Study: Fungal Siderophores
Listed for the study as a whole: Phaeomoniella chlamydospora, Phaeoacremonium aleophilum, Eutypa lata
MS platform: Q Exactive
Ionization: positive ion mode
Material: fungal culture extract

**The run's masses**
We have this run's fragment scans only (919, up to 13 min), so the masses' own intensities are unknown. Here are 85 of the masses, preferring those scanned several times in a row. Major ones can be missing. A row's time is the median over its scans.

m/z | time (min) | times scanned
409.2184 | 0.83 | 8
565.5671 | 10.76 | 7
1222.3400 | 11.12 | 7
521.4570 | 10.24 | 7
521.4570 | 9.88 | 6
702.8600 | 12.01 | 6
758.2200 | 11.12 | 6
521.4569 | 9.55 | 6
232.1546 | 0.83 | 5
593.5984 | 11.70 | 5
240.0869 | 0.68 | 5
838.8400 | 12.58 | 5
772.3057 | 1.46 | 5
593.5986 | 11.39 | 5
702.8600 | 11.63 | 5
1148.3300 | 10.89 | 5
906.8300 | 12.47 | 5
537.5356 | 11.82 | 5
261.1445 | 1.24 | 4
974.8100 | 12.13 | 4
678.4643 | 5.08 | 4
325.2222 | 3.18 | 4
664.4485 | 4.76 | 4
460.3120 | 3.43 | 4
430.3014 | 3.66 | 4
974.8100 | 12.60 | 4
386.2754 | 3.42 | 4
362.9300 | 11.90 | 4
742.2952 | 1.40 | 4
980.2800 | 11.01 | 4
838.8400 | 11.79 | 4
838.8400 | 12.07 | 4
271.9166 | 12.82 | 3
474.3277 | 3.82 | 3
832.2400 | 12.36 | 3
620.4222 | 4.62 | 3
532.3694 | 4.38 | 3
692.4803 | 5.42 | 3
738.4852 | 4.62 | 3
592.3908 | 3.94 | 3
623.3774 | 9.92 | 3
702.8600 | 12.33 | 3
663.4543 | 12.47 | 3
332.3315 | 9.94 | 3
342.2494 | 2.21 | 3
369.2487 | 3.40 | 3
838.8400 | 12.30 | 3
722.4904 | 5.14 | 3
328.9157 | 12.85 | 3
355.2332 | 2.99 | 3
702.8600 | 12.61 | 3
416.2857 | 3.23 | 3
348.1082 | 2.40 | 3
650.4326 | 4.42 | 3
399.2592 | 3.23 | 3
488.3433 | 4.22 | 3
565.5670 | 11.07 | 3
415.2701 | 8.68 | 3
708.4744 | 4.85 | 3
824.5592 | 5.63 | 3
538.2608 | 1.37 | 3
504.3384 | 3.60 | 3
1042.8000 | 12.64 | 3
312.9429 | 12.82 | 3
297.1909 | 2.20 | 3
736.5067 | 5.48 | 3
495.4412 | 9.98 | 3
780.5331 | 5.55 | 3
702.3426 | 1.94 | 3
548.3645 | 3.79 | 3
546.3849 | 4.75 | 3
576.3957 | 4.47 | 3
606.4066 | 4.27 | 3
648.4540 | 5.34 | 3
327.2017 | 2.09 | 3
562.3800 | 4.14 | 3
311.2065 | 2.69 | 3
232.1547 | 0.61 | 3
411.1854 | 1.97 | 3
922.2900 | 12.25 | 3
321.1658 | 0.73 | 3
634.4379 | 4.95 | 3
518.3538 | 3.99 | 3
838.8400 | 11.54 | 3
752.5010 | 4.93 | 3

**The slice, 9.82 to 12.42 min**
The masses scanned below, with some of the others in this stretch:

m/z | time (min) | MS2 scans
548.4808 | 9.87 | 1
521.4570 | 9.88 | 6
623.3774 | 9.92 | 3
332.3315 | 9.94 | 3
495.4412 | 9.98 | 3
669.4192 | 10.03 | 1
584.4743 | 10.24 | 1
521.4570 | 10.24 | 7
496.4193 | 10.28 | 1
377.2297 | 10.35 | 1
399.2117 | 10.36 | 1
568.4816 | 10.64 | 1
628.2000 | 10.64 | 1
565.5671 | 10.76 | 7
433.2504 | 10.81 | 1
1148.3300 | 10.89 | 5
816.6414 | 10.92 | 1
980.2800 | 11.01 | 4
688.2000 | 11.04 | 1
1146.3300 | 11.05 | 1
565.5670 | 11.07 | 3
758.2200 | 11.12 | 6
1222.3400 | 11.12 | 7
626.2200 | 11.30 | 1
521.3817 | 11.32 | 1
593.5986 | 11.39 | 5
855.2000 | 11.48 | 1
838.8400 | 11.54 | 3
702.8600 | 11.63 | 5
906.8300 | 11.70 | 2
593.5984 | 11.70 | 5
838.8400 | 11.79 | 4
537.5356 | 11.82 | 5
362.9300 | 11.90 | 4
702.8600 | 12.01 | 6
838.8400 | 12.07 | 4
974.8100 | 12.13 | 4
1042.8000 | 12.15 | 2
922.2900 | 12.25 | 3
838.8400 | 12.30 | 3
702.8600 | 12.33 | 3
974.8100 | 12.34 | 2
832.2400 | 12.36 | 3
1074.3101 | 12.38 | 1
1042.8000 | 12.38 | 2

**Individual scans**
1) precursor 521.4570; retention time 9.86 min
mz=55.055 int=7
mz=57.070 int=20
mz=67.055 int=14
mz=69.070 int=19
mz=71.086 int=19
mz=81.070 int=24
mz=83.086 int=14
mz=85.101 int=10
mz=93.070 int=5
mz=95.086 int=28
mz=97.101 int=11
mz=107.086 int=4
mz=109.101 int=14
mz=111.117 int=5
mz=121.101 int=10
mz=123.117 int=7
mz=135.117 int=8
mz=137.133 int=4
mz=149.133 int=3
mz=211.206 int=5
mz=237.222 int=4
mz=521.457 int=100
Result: C33H61O4+; most likely C33H62O5 as [M+H-H2O]+. No structure assigned. Estimated probability 0.93. Likely class: Glycerolipids.
Peaks:
55.055: C4H7+
57.070: C4H9+
67.055: C5H7+
69.070: C5H9+
71.086: C5H11+
81.070: C6H9+
83.086: C6H11+
85.101: C6H13+
93.070: C7H9+
95.086: C7H11+
97.101: C7H13+
107.086: C8H11+
109.101: C8H13+
111.117: C8H15+
121.101: C9H13+
123.117: C9H15+
135.117: C10H15+
137.133: C10H17+
149.133: C11H17+
211.206: C14H27O+
237.222: C16H29O+
521.457: precursor

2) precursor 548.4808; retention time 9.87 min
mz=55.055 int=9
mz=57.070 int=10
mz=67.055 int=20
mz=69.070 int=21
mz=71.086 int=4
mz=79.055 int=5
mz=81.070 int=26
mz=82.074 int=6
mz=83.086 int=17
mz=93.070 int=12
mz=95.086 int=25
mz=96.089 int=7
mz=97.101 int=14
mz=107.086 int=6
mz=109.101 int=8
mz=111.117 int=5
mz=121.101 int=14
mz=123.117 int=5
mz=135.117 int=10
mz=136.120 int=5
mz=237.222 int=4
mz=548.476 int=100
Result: Formula candidates: C31H67NO4P+ 0.10. Low-mass fragments fit 135.117 C10H15+, 123.117 C9H15+, 121.101 C9H13+, 111.117 C8H15+, 109.101 C8H13+, 107.086 C8H11+, 97.101 C7H13+, 95.086 C7H11+, 93.070 C7H9+, 83.086 C6H11+, 81.070 C6H9+, 79.055 C6H7+, 71.086 C5H11+, 69.070 C5H9+, 67.055 C5H7+.

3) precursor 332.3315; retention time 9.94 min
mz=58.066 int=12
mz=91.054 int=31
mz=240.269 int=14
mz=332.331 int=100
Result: Benzyl-dimethyl-tetradecylammonium, CCCCCCCCCCCCCC[N+](C)(C)Cc1ccccc1 or a close isomer (C23H42N, [M]+). Estimated probability 0.97.
Peaks:
58.066: C3H8N+
91.054: C7H7+
240.269: C16H34N+
332.331: precursor

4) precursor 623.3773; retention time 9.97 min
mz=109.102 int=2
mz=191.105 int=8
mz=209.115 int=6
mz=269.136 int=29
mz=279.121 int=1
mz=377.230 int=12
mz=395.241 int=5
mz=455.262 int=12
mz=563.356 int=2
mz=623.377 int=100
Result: C32H56NaO10+; most likely C32H56O10 as [M+Na]+. No structure assigned. Estimated probability 0.99.
Peaks:
109.102: C8H13+
191.105: C10H16NaO2+
209.115: C10H18NaO3+
269.136: C12H22NaO5+
377.230: C20H34NaO5+
395.241: C20H36NaO6+
455.262: C22H40NaO8+
563.356: C30H52NaO8+
623.377: precursor

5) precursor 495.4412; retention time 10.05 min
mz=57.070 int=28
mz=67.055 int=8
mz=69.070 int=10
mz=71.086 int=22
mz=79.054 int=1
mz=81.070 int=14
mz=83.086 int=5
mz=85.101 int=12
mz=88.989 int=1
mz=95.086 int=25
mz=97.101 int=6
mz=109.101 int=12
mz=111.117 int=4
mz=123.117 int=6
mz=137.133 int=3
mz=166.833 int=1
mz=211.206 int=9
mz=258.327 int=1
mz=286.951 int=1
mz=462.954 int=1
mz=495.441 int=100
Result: Ion formula probably C31H59O4+.
Peaks:
57.070: C4H9+
67.055: C5H7+
69.070: C5H9+
71.086: C5H11+
81.070: C6H9+
83.086: C6H11+
85.101: C6H13+
95.086: C7H11+
97.101: C7H13+
109.101: C8H13+
111.117: C8H15+
123.117: C9H15+
137.133: C10H17+
211.206: C14H27O+
495.441: precursor

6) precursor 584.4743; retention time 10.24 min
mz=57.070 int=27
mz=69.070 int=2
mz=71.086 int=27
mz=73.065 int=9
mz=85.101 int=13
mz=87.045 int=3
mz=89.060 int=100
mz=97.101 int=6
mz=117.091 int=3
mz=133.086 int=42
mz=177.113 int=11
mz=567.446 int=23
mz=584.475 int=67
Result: Tentatively CCCCCCCCCCCCCCOCCOCCOCCOCCOCCOCCOCCOCCO or a related isomer (C30H62O9, [M+NH4]+). Estimated probability 0.60.
Peaks:
57.070: C4H9+
71.086: C5H11+
73.065: C4H9O+
85.101: C6H13+
89.060: C4H9O2+
97.101: C7H13+
567.446: C30H63O9+
584.475: precursor

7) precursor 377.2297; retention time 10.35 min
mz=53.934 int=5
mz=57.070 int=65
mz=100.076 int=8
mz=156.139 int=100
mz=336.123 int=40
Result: Low-mass fragments fit 156.139 C9H18NO+, 100.076 C5H10NO+.

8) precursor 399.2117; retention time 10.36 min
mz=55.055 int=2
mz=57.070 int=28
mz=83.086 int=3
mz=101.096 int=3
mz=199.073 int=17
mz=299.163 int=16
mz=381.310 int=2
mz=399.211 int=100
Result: Low-mass fragments fit 101.096 C6H13O+, 83.086 C6H11+.

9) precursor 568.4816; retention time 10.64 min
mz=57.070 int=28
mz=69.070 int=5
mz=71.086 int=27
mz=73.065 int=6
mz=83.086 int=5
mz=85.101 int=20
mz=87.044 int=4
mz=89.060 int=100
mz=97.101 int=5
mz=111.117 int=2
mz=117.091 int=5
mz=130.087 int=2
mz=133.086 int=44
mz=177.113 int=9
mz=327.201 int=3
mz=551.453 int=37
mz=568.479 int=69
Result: Low-mass fragments fit 97.101 C7H13+, 89.060 C4H9O2+, 85.101 C6H13+, 73.065 C4H9O+, 71.086 C5H11+, 69.070 C5H9+, 57.070 C4H9+.

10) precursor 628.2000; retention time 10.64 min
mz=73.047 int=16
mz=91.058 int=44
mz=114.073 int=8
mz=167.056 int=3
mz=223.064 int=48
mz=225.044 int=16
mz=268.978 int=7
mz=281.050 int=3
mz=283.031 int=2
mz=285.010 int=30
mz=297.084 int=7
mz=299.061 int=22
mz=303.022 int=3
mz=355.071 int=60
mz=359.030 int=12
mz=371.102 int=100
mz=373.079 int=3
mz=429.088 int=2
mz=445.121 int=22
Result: Likely siloxane background ion. Estimated probability 0.95.

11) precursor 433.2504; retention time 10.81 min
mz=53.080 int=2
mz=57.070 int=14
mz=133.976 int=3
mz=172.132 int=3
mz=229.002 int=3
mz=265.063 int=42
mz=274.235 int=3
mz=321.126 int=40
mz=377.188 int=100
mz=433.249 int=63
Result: C25H38O4P+; most likely C25H37O4P as [M+H]+. No structure assigned. A better scan would help confirm this. Estimated probability 0.79.
Peaks:
57.070: C4H9+
265.063: C13H14O4P+
321.126: C17H22O4P+
377.188: C21H30O4P+
433.249: precursor

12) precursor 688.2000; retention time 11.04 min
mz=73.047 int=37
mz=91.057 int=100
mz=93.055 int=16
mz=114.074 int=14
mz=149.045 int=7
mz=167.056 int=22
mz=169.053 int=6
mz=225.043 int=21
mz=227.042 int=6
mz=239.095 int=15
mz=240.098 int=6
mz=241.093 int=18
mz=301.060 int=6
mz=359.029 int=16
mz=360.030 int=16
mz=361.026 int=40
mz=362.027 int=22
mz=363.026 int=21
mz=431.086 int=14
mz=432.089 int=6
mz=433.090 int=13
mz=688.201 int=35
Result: Low-mass fragments fit 149.045 C5H9O5+, 93.055 C3H9O3+.

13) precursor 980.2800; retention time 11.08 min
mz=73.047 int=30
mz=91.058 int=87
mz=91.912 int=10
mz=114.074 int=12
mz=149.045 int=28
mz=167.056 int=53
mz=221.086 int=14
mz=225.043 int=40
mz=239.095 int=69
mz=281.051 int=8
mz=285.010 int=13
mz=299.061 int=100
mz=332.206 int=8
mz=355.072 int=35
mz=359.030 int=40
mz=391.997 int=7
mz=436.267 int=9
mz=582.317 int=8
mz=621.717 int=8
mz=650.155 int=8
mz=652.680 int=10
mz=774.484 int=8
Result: Likely siloxane background ion. Estimated probability 0.95.

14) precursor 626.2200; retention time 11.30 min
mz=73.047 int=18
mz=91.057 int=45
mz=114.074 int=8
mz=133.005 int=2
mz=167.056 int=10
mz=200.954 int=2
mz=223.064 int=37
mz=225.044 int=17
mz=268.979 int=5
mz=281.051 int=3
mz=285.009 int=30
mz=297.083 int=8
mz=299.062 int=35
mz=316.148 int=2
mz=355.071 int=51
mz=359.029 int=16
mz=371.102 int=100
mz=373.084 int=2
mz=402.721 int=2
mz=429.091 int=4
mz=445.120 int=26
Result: Likely siloxane background ion. Estimated probability 0.95.

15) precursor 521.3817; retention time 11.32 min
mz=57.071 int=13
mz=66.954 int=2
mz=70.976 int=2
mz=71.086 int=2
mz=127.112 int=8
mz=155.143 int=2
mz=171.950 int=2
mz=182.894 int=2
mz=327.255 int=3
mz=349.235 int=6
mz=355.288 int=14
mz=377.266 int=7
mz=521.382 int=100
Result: Ion formula C29H54NaO6+; adduct and structure open. Estimated probability 1.00.
Peaks:
57.071: C4H9+
71.086: C5H11+
127.112: C8H15O+
155.143: C10H19O+
349.235: C19H34NaO4+
377.266: C21H38NaO4+
521.382: precursor

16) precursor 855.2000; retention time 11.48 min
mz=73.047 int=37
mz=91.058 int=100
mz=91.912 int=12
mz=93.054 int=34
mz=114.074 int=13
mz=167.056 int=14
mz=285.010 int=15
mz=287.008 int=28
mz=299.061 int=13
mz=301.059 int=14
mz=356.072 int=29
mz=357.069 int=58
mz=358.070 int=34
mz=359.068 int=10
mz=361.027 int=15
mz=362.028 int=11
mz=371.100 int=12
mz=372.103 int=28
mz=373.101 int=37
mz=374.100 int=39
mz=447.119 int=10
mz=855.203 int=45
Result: Low-mass fragments fit 93.054 C3H9O3+.

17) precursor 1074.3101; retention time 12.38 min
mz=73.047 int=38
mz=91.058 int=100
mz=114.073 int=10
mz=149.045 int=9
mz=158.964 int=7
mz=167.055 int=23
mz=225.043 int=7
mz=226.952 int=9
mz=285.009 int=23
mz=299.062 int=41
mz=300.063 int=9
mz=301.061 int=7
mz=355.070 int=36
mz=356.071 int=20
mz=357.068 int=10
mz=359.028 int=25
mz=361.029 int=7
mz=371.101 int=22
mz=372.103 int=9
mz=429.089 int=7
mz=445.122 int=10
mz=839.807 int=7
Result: Likely siloxane background ion. Estimated probability 0.95.

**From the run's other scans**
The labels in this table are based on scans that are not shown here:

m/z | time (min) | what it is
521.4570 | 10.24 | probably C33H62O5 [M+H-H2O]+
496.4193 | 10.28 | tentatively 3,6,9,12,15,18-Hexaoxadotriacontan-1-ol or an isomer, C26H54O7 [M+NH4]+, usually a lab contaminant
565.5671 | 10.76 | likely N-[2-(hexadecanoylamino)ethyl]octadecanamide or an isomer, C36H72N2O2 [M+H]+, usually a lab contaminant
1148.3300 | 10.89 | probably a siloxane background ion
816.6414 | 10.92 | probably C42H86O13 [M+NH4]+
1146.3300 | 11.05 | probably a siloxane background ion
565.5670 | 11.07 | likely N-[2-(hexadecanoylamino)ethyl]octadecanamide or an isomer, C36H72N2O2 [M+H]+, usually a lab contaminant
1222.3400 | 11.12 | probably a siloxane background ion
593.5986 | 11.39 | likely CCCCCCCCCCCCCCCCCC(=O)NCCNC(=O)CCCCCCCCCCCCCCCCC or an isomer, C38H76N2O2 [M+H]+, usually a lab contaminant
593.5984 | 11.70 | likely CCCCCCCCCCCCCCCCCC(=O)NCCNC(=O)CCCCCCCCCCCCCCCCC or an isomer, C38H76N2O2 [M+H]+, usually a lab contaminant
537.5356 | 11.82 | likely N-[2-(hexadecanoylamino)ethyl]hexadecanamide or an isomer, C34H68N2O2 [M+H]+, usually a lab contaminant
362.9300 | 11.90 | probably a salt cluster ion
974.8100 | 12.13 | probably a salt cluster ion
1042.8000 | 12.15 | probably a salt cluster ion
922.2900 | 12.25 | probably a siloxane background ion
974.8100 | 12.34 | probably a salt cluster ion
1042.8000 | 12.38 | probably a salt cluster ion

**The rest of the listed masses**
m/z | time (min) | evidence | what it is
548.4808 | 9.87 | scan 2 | unassigned
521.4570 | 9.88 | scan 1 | probably C33H62O5 [M+H-H2O]+
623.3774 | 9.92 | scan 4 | probably C32H56O10 [M+Na]+
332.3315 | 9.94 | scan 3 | Benzyl-dimethyl-tetradecylammonium or an isomer, C23H42N [M]+, usually a lab contaminant
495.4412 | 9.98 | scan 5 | tentatively C31H59O4+
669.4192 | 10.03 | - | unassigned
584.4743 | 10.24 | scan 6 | tentatively CCCCCCCCCCCCCCOCCOCCOCCOCCOCCOCCOCCOCCO or an isomer, C30H62O9 [M+NH4]+, usually a lab contaminant
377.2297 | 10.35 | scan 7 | unassigned
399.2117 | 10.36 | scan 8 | unassigned
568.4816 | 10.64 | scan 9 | unassigned
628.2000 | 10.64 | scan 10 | probably a siloxane background ion
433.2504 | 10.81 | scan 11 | probably C25H37O4P [M+H]+
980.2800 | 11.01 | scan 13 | probably a siloxane background ion
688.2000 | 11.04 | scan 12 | unassigned
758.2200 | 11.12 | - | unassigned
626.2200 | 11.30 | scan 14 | probably a siloxane background ion
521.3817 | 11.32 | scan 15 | C29H54NaO6+
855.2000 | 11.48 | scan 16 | unassigned
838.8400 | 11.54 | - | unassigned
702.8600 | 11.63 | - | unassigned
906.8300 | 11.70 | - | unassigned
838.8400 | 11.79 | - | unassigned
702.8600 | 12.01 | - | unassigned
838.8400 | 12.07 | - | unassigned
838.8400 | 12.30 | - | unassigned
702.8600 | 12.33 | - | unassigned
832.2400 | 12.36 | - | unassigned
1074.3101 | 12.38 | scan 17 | probably a siloxane background ion